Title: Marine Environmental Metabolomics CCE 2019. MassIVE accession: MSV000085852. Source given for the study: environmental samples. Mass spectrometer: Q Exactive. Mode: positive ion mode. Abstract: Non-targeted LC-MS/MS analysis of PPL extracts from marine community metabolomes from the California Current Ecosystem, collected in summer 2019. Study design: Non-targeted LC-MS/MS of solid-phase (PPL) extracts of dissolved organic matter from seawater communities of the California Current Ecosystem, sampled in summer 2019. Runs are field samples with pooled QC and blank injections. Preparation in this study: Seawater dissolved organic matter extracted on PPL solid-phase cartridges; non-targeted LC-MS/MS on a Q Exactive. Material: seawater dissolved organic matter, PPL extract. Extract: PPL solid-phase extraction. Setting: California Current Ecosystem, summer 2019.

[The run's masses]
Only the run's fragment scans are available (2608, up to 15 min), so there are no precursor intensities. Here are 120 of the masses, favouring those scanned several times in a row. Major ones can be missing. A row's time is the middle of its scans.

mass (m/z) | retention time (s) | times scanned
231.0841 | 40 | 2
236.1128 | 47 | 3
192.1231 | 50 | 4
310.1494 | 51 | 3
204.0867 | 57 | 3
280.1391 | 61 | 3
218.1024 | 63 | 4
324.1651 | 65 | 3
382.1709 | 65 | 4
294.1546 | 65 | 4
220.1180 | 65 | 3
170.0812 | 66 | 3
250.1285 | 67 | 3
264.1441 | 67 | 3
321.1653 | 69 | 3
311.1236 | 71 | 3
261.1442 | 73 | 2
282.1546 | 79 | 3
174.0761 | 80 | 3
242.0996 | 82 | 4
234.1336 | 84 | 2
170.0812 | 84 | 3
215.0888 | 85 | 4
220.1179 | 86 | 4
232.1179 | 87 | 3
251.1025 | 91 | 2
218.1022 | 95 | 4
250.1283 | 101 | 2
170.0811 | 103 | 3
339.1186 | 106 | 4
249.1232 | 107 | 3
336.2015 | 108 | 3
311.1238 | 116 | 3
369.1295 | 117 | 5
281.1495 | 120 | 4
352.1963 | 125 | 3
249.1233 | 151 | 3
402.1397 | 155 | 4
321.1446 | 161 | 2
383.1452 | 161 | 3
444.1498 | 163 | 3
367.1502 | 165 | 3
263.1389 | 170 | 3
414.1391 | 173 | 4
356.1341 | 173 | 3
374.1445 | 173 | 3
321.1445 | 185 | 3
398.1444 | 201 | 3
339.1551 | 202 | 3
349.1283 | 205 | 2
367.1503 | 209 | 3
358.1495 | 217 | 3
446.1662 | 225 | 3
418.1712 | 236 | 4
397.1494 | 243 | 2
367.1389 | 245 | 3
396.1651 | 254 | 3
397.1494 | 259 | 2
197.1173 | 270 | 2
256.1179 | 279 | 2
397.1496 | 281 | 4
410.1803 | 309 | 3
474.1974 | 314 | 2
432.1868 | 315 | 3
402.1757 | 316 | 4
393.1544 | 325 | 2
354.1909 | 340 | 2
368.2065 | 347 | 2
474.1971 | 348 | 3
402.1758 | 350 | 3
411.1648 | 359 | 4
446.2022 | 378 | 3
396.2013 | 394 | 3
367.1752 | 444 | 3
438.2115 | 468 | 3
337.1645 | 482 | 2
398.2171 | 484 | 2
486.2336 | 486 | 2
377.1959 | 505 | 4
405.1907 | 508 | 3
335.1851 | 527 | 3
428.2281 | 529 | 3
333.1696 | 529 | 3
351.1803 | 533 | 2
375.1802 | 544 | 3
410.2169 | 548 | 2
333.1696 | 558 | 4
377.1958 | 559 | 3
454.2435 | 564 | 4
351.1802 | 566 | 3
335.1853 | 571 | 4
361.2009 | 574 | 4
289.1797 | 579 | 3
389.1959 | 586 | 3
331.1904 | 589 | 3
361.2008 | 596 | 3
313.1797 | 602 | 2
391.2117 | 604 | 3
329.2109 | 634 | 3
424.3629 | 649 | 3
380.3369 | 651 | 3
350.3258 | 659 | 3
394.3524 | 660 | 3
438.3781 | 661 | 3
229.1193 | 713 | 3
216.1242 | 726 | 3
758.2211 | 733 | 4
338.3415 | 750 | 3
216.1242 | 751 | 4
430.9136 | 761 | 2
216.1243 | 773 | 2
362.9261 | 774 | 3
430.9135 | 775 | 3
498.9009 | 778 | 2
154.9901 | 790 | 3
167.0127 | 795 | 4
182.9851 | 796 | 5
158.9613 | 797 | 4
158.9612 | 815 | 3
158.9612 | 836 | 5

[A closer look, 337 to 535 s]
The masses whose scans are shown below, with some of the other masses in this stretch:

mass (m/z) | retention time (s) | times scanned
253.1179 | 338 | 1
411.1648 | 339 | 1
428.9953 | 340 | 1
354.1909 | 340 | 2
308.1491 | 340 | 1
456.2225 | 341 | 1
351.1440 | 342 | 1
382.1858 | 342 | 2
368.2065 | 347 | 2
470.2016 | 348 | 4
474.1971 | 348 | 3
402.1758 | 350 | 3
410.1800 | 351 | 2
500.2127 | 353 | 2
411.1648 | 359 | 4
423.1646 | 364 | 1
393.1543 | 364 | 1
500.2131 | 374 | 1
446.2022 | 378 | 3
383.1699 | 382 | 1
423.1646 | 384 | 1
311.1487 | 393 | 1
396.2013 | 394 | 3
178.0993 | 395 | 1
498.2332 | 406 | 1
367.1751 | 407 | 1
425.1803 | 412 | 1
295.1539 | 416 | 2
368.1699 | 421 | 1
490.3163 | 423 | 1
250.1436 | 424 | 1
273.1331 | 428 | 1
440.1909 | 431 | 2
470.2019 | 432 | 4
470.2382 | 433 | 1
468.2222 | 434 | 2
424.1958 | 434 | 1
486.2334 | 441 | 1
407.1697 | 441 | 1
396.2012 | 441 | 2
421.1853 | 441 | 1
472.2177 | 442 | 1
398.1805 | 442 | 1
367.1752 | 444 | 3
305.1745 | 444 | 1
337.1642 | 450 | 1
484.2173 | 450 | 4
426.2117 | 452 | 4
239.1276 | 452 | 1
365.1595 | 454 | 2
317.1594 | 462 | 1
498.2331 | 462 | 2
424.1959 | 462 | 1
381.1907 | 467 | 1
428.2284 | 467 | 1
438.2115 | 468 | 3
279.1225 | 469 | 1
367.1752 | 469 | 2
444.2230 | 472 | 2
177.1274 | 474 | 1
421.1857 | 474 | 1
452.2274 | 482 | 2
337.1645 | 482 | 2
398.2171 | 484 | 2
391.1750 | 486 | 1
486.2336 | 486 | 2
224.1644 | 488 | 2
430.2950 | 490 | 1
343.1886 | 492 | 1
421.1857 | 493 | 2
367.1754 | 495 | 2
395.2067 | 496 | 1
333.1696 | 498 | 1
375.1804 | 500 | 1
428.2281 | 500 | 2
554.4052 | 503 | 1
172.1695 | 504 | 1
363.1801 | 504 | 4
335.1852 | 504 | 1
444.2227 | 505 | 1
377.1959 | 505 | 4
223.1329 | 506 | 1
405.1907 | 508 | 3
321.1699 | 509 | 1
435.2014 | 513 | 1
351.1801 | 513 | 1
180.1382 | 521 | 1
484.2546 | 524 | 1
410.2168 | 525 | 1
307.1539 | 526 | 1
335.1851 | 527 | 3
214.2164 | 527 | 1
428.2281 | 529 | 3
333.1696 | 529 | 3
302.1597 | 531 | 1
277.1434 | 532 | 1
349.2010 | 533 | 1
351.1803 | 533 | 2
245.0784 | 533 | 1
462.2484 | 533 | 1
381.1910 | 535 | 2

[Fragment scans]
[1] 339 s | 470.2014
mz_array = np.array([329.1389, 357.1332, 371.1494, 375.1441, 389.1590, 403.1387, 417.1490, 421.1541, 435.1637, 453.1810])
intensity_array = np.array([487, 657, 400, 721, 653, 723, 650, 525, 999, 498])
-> C22H32NO10+; most likely C22H28O10 as [M+NH4]+. No structure assigned.
Peak assignments:
  m/z 403.1387 C21H23O8+
  m/z 389.1590 C21H25O7+
  m/z 375.1441 C20H23O7+
  m/z 371.1494 C21H23O6+
  m/z 357.1332 C20H21O6+
  m/z 329.1389 C19H21O5+

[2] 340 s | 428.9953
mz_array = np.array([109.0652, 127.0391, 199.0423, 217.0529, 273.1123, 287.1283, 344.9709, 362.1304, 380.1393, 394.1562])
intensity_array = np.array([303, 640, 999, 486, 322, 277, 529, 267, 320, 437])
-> Small ions: 127.0391 C6H7O3+, 109.0652 C7H9O+. No formula scored well. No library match.

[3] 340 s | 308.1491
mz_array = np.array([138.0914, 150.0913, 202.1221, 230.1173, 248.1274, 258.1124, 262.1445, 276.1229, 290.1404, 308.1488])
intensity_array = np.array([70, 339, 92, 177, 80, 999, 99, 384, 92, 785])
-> C16H22NO5+; most likely C16H21NO5 as [M+H]+. No structure assigned.
Peak assignments:
  m/z 308.1488 C16H22NO5+ precursor
  m/z 290.1404 C16H20NO4+ loss of H2O
  m/z 276.1229 C15H18NO4+ loss of CH4O
  m/z 262.1445 C15H20NO3+ loss of CH2O2
  m/z 258.1124 C15H16NO3+
  m/z 230.1173 C14H16NO2+ loss of C2H6O3
  m/z 150.0913 C9H12NO+
  m/z 138.0914 C8H12NO+

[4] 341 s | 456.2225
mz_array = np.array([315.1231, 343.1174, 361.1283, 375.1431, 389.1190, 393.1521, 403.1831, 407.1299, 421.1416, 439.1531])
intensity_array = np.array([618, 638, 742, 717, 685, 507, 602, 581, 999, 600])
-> C22H34NO9+; most likely C22H30O9 as [M+NH4]+. No structure assigned.

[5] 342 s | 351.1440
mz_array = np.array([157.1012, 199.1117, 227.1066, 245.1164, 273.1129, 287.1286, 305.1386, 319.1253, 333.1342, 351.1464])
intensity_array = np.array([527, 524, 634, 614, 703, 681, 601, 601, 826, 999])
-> C18H23O7+; most likely C18H22O7 as [M+H]+. No structure assigned.
Peak assignments:
  m/z 351.1464 C18H23O7+ precursor
  m/z 333.1342 C18H21O6+ loss of H2O
  m/z 305.1386 C17H21O5+ loss of CH2O2
  m/z 287.1286 C17H19O4+ loss of CH2O2 + H2O
  m/z 273.1129 C16H17O4+ loss of C2H6O3
  m/z 227.1066 C15H15O2+
  m/z 199.1117 C14H15O+
  m/z 157.1012 C12H13+

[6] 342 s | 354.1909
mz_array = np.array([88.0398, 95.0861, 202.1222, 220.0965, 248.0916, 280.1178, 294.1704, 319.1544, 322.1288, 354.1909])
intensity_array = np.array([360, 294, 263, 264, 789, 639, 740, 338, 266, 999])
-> Ion formula C18H28NO6+; adduct and structure open.
Peak assignments:
  m/z 354.1909 C18H28NO6+ precursor
  m/z 319.1544 C18H23O5+ loss of H2O + NH3
  m/z 294.1704 C16H24NO4+ loss of C2H4O2
  m/z 280.1178 C14H18NO5+ loss of C4H10O
  m/z 220.0965 C12H14NO3+
  m/z 202.1222 C13H16NO+
  m/z 95.0861 C7H11+
  m/z 88.0398 C3H6NO2+

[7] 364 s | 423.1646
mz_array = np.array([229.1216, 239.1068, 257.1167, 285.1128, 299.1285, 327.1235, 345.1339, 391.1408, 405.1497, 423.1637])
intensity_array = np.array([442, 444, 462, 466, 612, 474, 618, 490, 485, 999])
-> C21H27O9+; most likely C21H26O9 as [M+H]+. No structure assigned.
Peak assignments:
  m/z 423.1637 C21H27O9+ precursor
  m/z 391.1408 C20H23O8+ loss of CH4O
  m/z 345.1339 C19H21O6+ loss of C2H6O3
  m/z 327.1235 C19H19O5+
  m/z 299.1285 C18H19O4+
  m/z 285.1128 C17H17O4+
  m/z 239.1068 C16H15O2+

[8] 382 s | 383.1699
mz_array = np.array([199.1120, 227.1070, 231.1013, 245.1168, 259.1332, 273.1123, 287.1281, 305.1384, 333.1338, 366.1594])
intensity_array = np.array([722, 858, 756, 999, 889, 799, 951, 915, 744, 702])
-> C19H27O8+; most likely C19H26O8 as [M+H]+. No structure assigned.
Peak assignments:
  m/z 333.1338 C18H21O6+
  m/z 305.1384 C17H21O5+ loss of C2H6O3
  m/z 287.1281 C17H19O4+
  m/z 273.1123 C16H17O4+
  m/z 259.1332 C16H19O3+
  m/z 231.1013 C14H15O3+
  m/z 199.1120 C14H15O+

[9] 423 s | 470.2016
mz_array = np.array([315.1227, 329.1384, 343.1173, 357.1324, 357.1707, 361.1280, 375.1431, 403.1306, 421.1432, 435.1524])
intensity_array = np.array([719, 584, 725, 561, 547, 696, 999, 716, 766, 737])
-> C22H32NO10+; most likely C22H28O10 as [M+NH4]+. No structure assigned.

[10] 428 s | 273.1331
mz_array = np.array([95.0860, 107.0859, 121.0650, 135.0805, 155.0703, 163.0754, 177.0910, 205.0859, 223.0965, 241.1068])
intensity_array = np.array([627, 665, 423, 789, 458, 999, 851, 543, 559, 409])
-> C13H21O6+; most likely C13H20O6 as [M+H]+. No structure assigned.
Peak assignments:
  m/z 241.1068 C12H17O5+ loss of CH4O
  m/z 223.0965 C12H15O4+
  m/z 205.0859 C12H13O3+
  m/z 177.0910 C11H13O2+
  m/z 163.0754 C10H11O2+
  m/z 155.0703 C8H11O3+
  m/z 135.0805 C9H11O+
  m/z 121.0650 C8H9O+
  m/z 107.0859 C8H11+
  m/z 95.0860 C7H11+

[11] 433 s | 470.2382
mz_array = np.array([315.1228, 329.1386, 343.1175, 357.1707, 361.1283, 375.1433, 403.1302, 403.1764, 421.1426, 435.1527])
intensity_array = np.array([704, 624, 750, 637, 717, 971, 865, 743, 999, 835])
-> Ion formula C23H36NO9+; adduct and structure open. Some main peaks are unassigned, so the spectrum may be mixed.

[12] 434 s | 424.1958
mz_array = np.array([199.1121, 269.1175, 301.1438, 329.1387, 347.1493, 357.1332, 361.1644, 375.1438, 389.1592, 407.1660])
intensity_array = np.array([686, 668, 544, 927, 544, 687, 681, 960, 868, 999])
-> C21H30NO8+; most likely C21H26O8 as [M+NH4]+. No structure assigned.
Peak assignments:
  m/z 389.1592 C21H25O7+ loss of H2O + NH3
  m/z 375.1438 C20H23O7+
  m/z 361.1644 C20H25O6+ loss of CH5NO2
  m/z 357.1332 C20H21O6+
  m/z 347.1493 C19H23O6+ loss of C2H7NO2
  m/z 329.1387 C19H21O5+
  m/z 301.1438 C18H21O4+
  m/z 199.1121 C14H15O+

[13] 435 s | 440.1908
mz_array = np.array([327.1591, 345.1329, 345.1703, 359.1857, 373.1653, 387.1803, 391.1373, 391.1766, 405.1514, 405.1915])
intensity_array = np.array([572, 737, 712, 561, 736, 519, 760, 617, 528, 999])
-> C21H30NO9+; most likely C21H26O9 as [M+NH4]+. No structure assigned.

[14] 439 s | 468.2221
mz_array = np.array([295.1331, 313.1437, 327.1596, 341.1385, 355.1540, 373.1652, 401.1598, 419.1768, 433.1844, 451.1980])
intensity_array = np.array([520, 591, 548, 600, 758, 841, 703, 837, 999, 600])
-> Ion formula C23H34NO9+; adduct and structure open. This scan alone may not settle the call.
Peak assignments:
  m/z 451.1980 C23H31O9+ loss of NH3
  m/z 401.1598 C22H25O7+
  m/z 373.1652 C21H25O6+
  m/z 355.1540 C21H23O5+
  m/z 341.1385 C20H21O5+
  m/z 327.1596 C20H23O4+

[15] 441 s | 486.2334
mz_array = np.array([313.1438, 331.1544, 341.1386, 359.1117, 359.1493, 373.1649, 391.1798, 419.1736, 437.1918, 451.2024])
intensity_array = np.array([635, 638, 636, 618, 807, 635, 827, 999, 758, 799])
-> Ion formula C23H36NO10+; adduct and structure open. Another ion of the same compound would help confirm this. Some main peaks are unassigned, so the spectrum may be mixed.

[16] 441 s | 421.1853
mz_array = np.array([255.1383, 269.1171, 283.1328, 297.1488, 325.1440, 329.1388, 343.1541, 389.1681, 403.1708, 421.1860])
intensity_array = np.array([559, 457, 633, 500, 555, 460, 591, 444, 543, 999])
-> C22H29O8+; most likely C22H28O8 as [M+H]+. No structure assigned.
Peak assignments:
  m/z 421.1860 C22H29O8+ precursor
  m/z 343.1541 C20H23O5+ loss of C2H6O3
  m/z 329.1388 C19H21O5+ loss of C3H8O3
  m/z 325.1440 C20H21O4+
  m/z 297.1488 C19H21O3+
  m/z 283.1328 C18H19O3+
  m/z 269.1171 C17H17O3+
  m/z 255.1383 C17H19O2+

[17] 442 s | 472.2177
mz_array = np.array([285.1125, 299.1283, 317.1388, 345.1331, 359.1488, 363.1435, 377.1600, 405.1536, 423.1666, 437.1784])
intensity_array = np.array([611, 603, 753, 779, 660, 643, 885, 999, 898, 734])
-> C22H34NO10+; most likely C22H30O10 as [M+NH4]+. No structure assigned.
Peak assignments:
  m/z 423.1666 C21H27O9+
  m/z 377.1600 C20H25O7+
  m/z 363.1435 C19H23O7+
  m/z 359.1488 C20H23O6+
  m/z 345.1331 C19H21O6+

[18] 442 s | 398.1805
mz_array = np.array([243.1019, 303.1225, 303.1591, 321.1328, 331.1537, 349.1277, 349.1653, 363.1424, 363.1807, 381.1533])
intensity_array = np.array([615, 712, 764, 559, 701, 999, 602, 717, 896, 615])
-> C19H28NO8+; most likely C19H24O8 as [M+NH4]+. No structure assigned.

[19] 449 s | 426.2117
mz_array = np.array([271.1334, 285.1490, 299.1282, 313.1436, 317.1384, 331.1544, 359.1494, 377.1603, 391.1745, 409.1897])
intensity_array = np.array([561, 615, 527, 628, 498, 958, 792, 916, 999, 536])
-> C21H32NO8+; most likely C21H28O8 as [M+NH4]+. No structure assigned.
Peak assignments:
  m/z 377.1603 C20H25O7+
  m/z 359.1494 C20H23O6+
  m/z 331.1544 C19H23O5+
  m/z 317.1384 C18H21O5+
  m/z 313.1436 C19H21O4+
  m/z 299.1282 C18H19O4+
  m/z 285.1490 C18H21O3+

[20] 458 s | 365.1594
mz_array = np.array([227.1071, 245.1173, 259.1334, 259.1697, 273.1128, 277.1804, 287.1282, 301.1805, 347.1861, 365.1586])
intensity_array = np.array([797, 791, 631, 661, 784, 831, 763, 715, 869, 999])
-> C19H25O7+; most likely C19H24O7 as [M+H]+. No structure assigned.
Peak assignments:
  m/z 365.1586 C19H25O7+ precursor
  m/z 287.1282 C17H19O4+ loss of C2H6O3
  m/z 277.1804 C17H25O3+ loss of C2O4
  m/z 273.1128 C16H17O4+ loss of C3H8O3
  m/z 259.1697 C17H23O2+
  m/z 259.1334 C16H19O3+
  m/z 245.1173 C15H17O3+
  m/z 227.1071 C15H15O2+

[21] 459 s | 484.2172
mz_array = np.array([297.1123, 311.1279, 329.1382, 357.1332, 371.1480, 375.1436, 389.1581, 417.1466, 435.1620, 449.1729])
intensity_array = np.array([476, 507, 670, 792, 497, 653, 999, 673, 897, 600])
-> C23H34NO10+; most likely C23H30O10 as [M+NH4]+. No structure assigned.

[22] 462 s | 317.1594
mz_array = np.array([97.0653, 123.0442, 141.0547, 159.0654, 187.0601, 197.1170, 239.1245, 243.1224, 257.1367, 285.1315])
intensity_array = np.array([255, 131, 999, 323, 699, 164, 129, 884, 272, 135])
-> C15H25O7+; most likely C15H24O7 as [M+H]+. No structure assigned.
Peak assignments:
  m/z 243.1224 C12H19O5+ loss of C3H6O2
  m/z 197.1170 C11H17O3+
  m/z 187.0601 C8H11O5+
  m/z 159.0654 C7H11O4+
  m/z 141.0547 C7H9O3+
  m/z 123.0442 C7H7O2+
  m/z 97.0653 C6H9O+

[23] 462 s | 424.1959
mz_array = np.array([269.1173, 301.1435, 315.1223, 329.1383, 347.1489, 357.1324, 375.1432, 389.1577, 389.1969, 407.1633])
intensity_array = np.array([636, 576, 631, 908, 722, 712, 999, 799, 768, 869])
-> C21H30NO8+; most likely C21H26O8 as [M+NH4]+. No structure assigned.
Peak assignments:
  m/z 347.1489 C19H23O6+ loss of C2H7NO2
  m/z 329.1383 C19H21O5+
  m/z 315.1223 C18H19O5+
  m/z 301.1435 C18H21O4+

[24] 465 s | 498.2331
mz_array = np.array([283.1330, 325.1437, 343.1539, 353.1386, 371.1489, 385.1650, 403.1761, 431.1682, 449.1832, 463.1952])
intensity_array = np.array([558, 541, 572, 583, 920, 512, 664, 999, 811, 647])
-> Ion formula probably C24H36NO10+.

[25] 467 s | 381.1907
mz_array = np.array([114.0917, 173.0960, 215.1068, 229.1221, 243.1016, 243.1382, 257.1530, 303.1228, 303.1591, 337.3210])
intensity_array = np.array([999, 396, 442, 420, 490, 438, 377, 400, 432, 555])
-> C20H29O7+; most likely C20H28O7 as [M+H]+. No structure assigned.
Peak assignments:
  m/z 303.1591 C18H23O4+ loss of C2H6O3
  m/z 303.1228 C17H19O5+
  m/z 243.1382 C16H19O2+
  m/z 229.1221 C15H17O2+
  m/z 215.1068 C14H15O2+

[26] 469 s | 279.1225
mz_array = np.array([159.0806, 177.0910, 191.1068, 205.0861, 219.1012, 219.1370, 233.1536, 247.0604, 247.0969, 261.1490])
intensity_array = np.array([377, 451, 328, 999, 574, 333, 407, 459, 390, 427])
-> Ion formula C15H19O5+; adduct and structure open.
Peak assignments:
  m/z 247.0969 C14H15O4+ loss of CH4O
  m/z 219.1012 C13H15O3+ loss of C2H4O2
  m/z 205.0861 C12H13O3+ loss of C3H6O2
  m/z 191.1068 C12H15O2+ loss of C3H4O3
  m/z 177.0910 C11H13O2+
  m/z 159.0806 C11H11O+

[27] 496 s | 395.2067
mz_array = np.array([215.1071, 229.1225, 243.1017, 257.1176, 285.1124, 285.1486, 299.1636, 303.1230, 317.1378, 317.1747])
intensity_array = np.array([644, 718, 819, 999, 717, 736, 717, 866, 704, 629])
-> C21H31O7+; most likely C21H30O7 as [M+H]+. No structure assigned.
Peak assignments:
  m/z 317.1747 C19H25O4+ loss of C2H6O3
  m/z 285.1486 C18H21O3+
  m/z 229.1225 C15H17O2+
  m/z 215.1071 C14H15O2+

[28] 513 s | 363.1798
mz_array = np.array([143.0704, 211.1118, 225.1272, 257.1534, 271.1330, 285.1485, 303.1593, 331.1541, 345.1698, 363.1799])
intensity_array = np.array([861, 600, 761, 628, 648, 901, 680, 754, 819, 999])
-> Ion formula C20H27O6+; adduct and structure open.
Peak assignments:
  m/z 363.1799 C20H27O6+ precursor
  m/z 345.1698 C20H25O5+ loss of H2O
  m/z 331.1541 C19H23O5+ loss of CH4O
  m/z 303.1593 C18H23O4+ loss of C2H4O2
  m/z 285.1485 C18H21O3+ loss of C2H6O3
  m/z 271.1330 C17H19O3+ loss of C3H8O3
  m/z 257.1534 C17H21O2+
  m/z 225.1272 C16H17O+
  m/z 211.1118 C15H15O+
  m/z 143.0704 C7H11O3+

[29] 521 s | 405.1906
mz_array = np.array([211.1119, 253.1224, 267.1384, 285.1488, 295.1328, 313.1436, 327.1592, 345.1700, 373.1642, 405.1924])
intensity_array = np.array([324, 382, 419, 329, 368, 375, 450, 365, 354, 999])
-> Ion formula C22H29O7+; adduct and structure open.
Peak assignments:
  m/z 405.1924 C22H29O7+ precursor
  m/z 373.1642 C21H25O6+ loss of CH4O
  m/z 345.1700 C20H25O5+ loss of C2H4O2
  m/z 327.1592 C20H23O4+ loss of C2H6O3
  m/z 313.1436 C19H21O4+ loss of C3H8O3
  m/z 295.1328 C19H19O3+
  m/z 285.1488 C18H21O3+
  m/z 267.1384 C18H19O2+
  m/z 253.1224 C17H17O2+
  m/z 211.1119 C15H15O+

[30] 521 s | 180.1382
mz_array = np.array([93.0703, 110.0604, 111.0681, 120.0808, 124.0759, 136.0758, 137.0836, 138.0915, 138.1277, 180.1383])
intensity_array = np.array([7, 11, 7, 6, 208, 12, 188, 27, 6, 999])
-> Ion formula C11H18NO+; adduct and structure open.
Peak assignments:
  m/z 180.1383 C11H18NO+ precursor
  m/z 138.0915 C8H12NO+ loss of C3H6
  m/z 137.0836 C8H11NO+•
  m/z 136.0758 C8H10NO+ loss of C3H8
  m/z 124.0759 C7H10NO+ loss of C4H8
  m/z 110.0604 C6H8NO+ loss of C5H10

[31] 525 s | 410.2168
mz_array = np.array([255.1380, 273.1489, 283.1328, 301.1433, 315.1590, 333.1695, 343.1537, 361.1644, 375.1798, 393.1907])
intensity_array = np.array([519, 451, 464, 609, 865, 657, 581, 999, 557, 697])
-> C21H32NO7+; most likely C21H28O7 as [M+NH4]+. No structure assigned.
Peak assignments:
  m/z 393.1907 C21H29O7+ loss of NH3
  m/z 375.1798 C21H27O6+ loss of H2O + NH3
  m/z 361.1644 C20H25O6+
  m/z 343.1537 C20H23O5+
  m/z 333.1695 C19H25O5+ loss of C2H7NO2
  m/z 315.1590 C19H23O4+
  m/z 301.1433 C18H21O4+
  m/z 283.1328 C18H19O3+
  m/z 273.1489 C17H21O3+

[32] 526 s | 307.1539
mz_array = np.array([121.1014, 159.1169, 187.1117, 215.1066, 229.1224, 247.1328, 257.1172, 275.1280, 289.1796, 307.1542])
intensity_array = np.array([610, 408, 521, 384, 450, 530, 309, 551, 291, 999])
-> Ion formula C17H23O5+; adduct and structure open.
Peak assignments:
  m/z 307.1542 C17H23O5+ precursor
  m/z 275.1280 C16H19O4+ loss of CH4O
  m/z 257.1172 C16H17O3+
  m/z 247.1328 C15H19O3+ loss of C2H4O2
  m/z 229.1224 C15H17O2+ loss of C2H6O3
  m/z 215.1066 C14H15O2+ loss of C3H8O3
  m/z 187.1117 C13H15O+
  m/z 159.1169 C12H15+
  m/z 121.1014 C9H13+

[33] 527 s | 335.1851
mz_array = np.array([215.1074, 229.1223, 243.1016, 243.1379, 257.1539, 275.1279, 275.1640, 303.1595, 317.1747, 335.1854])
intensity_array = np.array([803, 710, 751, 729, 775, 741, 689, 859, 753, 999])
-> Ion formula C19H27O5+; adduct and structure open.
Peak assignments:
  m/z 335.1854 C19H27O5+ precursor
  m/z 317.1747 C19H25O4+ loss of H2O
  m/z 303.1595 C18H23O4+ loss of CH4O
  m/z 275.1640 C17H23O3+ loss of C2H4O2
  m/z 275.1279 C16H19O4+ loss of C3H8O
  m/z 257.1539 C17H21O2+ loss of C2H6O3
  m/z 243.1379 C16H19O2+ loss of C3H8O3
  m/z 229.1223 C15H17O2+
  m/z 215.1074 C14H15O2+

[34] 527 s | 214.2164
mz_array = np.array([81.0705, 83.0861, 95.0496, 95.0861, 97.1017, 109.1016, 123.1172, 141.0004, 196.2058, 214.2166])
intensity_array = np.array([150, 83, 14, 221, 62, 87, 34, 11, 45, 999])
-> C13H28NO+; most likely C13H27NO as [M+H]+. No structure assigned.
Possible structures for C13H27NO [M+H]+ (probability):
  2-aminotridec-4-en-1-ol, CCCCCCCCC=CCC(N)CO: 23%
  13-aminotridecan-2-one, CC(=O)CCCCCCCCCCCN: 13%
  11-(oxiran-2-yl)undecan-1-amine, NCCCCCCCCCCCC1CO1: 8%
  not listed: 56%
Peak assignments:
  m/z 214.2166 C13H28NO+ precursor
  m/z 196.2058 C13H26N+ loss of H2O
  m/z 109.1016 C8H13+
  m/z 97.1017 C7H13+
  m/z 95.0861 C7H11+
  m/z 83.0861 C6H11+
  m/z 81.0705 C6H9+

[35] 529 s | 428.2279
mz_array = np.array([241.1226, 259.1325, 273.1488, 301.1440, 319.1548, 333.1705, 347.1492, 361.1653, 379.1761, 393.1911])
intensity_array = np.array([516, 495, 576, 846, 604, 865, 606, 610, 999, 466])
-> C21H34NO8+; most likely C21H30O8 as [M+NH4]+. No structure assigned.
Peak assignments:
  m/z 393.1911 C21H29O7+ loss of H2O + NH3
  m/z 379.1761 C20H27O7+
  m/z 361.1653 C20H25O6+
  m/z 347.1492 C19H23O6+
  m/z 333.1705 C19H25O5+
  m/z 319.1548 C18H23O5+
  m/z 301.1440 C18H21O4+

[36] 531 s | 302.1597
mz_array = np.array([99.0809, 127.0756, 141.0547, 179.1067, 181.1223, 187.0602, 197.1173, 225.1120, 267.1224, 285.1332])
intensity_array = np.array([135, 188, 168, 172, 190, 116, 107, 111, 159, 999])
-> C14H24NO6+; most likely C14H20O6 as [M+NH4]+. No structure assigned.
Peak assignments:
  m/z 285.1332 C14H21O6+ loss of NH3
  m/z 267.1224 C14H19O5+ loss of H2O + NH3
  m/z 225.1120 C12H17O4+ loss of C2H7NO2
  m/z 197.1173 C11H17O3+
  m/z 187.0602 C8H11O5+
  m/z 181.1223 C11H17O2+
  m/z 179.1067 C11H15O2+
  m/z 141.0547 C7H9O3+
  m/z 127.0756 C7H11O2+
  m/z 99.0809 C6H11O+

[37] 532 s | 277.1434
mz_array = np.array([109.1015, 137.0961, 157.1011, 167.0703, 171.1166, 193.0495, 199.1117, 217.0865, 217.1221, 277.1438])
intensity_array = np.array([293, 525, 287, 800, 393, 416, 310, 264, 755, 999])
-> Ion formula probably C16H21O4+.
Peak assignments:
  m/z 277.1438 C16H21O4+ precursor
  m/z 217.1221 C14H17O2+ loss of C2H4O2
  m/z 217.0865 C13H13O3+ loss of C3H8O
  m/z 199.1117 C14H15O+ loss of C2H6O3
  m/z 193.0495 C10H9O4+ loss of C6H12
  m/z 171.1166 C13H15+
  m/z 167.0703 C9H11O3+
  m/z 157.1011 C12H13+
  m/z 137.0961 C9H13O+
  m/z 109.1015 C8H13+

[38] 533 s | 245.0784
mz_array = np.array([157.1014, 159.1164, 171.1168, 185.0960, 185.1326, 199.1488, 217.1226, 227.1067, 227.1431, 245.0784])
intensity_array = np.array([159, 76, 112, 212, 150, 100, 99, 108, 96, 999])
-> Ion formula probably C12H14NaO4+.

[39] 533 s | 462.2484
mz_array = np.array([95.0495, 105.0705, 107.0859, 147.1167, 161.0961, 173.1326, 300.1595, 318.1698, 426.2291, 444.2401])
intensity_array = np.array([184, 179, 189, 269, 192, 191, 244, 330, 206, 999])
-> Ion formula C25H36NO7+; adduct and structure open.
Peak assignments:
  m/z 444.2401 C25H34NO6+ loss of H2O
  m/z 426.2291 C25H32NO5+ loss of 2 H2O
  m/z 318.1698 C18H24NO4+
  m/z 300.1595 C18H22NO3+
  m/z 173.1326 C13H17+
  m/z 161.0961 C11H13O+
  m/z 147.1167 C11H15+
  m/z 107.0859 C8H11+
  m/z 105.0705 C8H9+
  m/z 95.0495 C6H7O+

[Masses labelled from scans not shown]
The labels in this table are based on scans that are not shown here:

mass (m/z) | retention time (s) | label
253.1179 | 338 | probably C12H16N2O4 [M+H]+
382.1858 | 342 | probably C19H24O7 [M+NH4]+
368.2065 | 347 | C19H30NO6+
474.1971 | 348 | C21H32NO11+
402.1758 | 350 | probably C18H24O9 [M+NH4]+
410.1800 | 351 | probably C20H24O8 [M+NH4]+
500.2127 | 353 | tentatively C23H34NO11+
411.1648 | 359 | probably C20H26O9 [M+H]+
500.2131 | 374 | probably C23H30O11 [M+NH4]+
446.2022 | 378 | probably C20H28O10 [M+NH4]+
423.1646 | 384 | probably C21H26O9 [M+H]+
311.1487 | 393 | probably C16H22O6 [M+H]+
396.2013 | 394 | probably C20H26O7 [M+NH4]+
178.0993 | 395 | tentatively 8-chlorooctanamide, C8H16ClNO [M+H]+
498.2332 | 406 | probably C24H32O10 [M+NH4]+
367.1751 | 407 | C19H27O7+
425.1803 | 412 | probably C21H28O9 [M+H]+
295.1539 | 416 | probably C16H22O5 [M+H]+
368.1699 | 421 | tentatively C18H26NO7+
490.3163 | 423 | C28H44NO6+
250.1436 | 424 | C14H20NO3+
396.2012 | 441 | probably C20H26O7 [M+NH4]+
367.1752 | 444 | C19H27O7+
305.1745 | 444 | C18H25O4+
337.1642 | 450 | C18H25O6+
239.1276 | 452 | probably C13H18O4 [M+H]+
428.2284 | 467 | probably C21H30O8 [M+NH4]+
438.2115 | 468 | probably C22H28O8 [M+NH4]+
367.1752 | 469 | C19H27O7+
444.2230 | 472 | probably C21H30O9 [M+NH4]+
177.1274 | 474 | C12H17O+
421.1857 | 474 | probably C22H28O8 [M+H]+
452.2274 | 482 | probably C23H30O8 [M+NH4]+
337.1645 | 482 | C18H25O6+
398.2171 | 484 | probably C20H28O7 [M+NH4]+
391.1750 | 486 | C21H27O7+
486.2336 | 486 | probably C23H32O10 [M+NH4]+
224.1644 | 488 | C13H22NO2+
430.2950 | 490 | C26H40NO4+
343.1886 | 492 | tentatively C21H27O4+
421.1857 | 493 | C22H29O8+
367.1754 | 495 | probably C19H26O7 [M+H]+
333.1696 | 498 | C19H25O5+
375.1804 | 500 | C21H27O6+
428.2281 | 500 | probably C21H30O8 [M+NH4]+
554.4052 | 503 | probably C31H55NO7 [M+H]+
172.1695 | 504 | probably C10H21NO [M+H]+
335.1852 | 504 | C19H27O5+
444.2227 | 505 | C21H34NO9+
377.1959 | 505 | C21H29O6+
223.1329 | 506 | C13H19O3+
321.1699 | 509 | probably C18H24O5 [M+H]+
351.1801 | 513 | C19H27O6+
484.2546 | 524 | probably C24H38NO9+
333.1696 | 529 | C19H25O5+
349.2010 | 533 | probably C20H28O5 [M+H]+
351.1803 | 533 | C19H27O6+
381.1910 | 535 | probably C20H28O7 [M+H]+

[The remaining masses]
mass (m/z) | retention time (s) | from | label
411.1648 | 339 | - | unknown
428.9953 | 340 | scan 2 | unknown
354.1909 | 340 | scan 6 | C18H28NO6+
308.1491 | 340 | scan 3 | probably C16H21NO5 [M+H]+
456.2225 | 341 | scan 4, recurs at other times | probably C22H30O9 [M+NH4]+ (perhaps background, or a peak's tail)
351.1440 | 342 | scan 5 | probably C18H22O7 [M+H]+
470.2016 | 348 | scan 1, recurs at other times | probably C22H28O10 [M+NH4]+ (perhaps background, or a peak's tail)
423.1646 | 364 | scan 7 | probably C21H26O9 [M+H]+
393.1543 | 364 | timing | probably [M+H-H2O]+ of the molecule that gives 411.1648 (C20H26O9)
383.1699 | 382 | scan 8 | probably C19H26O8 [M+H]+
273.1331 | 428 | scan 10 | probably C13H20O6 [M+H]+
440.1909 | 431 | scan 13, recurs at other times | probably C21H26O9 [M+NH4]+ (perhaps background, or a peak's tail)
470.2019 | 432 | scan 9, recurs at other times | probably C22H28O10 [M+NH4]+ (perhaps background, or a peak's tail)
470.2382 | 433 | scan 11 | probably C23H36NO9+ (the spectrum may be mixed)
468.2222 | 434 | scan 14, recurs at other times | probably C23H34NO9+ (perhaps background, or a peak's tail)
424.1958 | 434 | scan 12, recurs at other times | probably C21H26O8 [M+NH4]+ (perhaps background, or a peak's tail)
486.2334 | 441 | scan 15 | probably C23H36NO10+ (the spectrum may be mixed)
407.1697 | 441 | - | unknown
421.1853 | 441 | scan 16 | probably C22H28O8 [M+H]+
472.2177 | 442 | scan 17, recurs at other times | probably C22H30O10 [M+NH4]+ (perhaps background, or a peak's tail)
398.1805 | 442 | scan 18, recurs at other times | probably C19H24O8 [M+NH4]+ (perhaps background, or a peak's tail)
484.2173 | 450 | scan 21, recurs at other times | probably C23H30O10 [M+NH4]+ (perhaps background, or a peak's tail)
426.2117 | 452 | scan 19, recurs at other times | probably C21H28O8 [M+NH4]+ (perhaps background, or a peak's tail)
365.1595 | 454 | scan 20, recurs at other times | probably C19H24O7 [M+H]+ (perhaps background, or a peak's tail)
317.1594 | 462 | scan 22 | probably C15H24O7 [M+H]+
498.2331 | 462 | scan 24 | tentatively C24H36NO10+
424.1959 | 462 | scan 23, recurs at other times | probably C21H26O8 [M+NH4]+ (perhaps background, or a peak's tail)
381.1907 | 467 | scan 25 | probably C20H28O7 [M+H]+
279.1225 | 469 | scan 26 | C15H19O5+
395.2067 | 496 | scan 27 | probably C21H30O7 [M+H]+
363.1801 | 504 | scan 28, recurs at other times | C20H27O6+ (perhaps background, or a peak's tail)
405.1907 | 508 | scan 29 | C22H29O7+
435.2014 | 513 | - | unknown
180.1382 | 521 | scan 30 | C11H18NO+
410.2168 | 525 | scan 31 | probably C21H28O7 [M+NH4]+
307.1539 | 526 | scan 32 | C17H23O5+
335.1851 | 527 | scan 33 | C19H27O5+
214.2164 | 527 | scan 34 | probably C13H27NO [M+H]+
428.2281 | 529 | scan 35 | probably C21H30O8 [M+NH4]+
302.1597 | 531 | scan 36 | probably C14H20O6 [M+NH4]+
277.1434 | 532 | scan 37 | tentatively C16H21O4+
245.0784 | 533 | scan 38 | tentatively C12H14NaO4+
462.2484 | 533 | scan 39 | C25H36NO7+

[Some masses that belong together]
- At 359 s, 2 masses probably come from one molecule, C20H26O9: 411.1648 [M+H]+ and 393.1543 [M+H-H2O]+.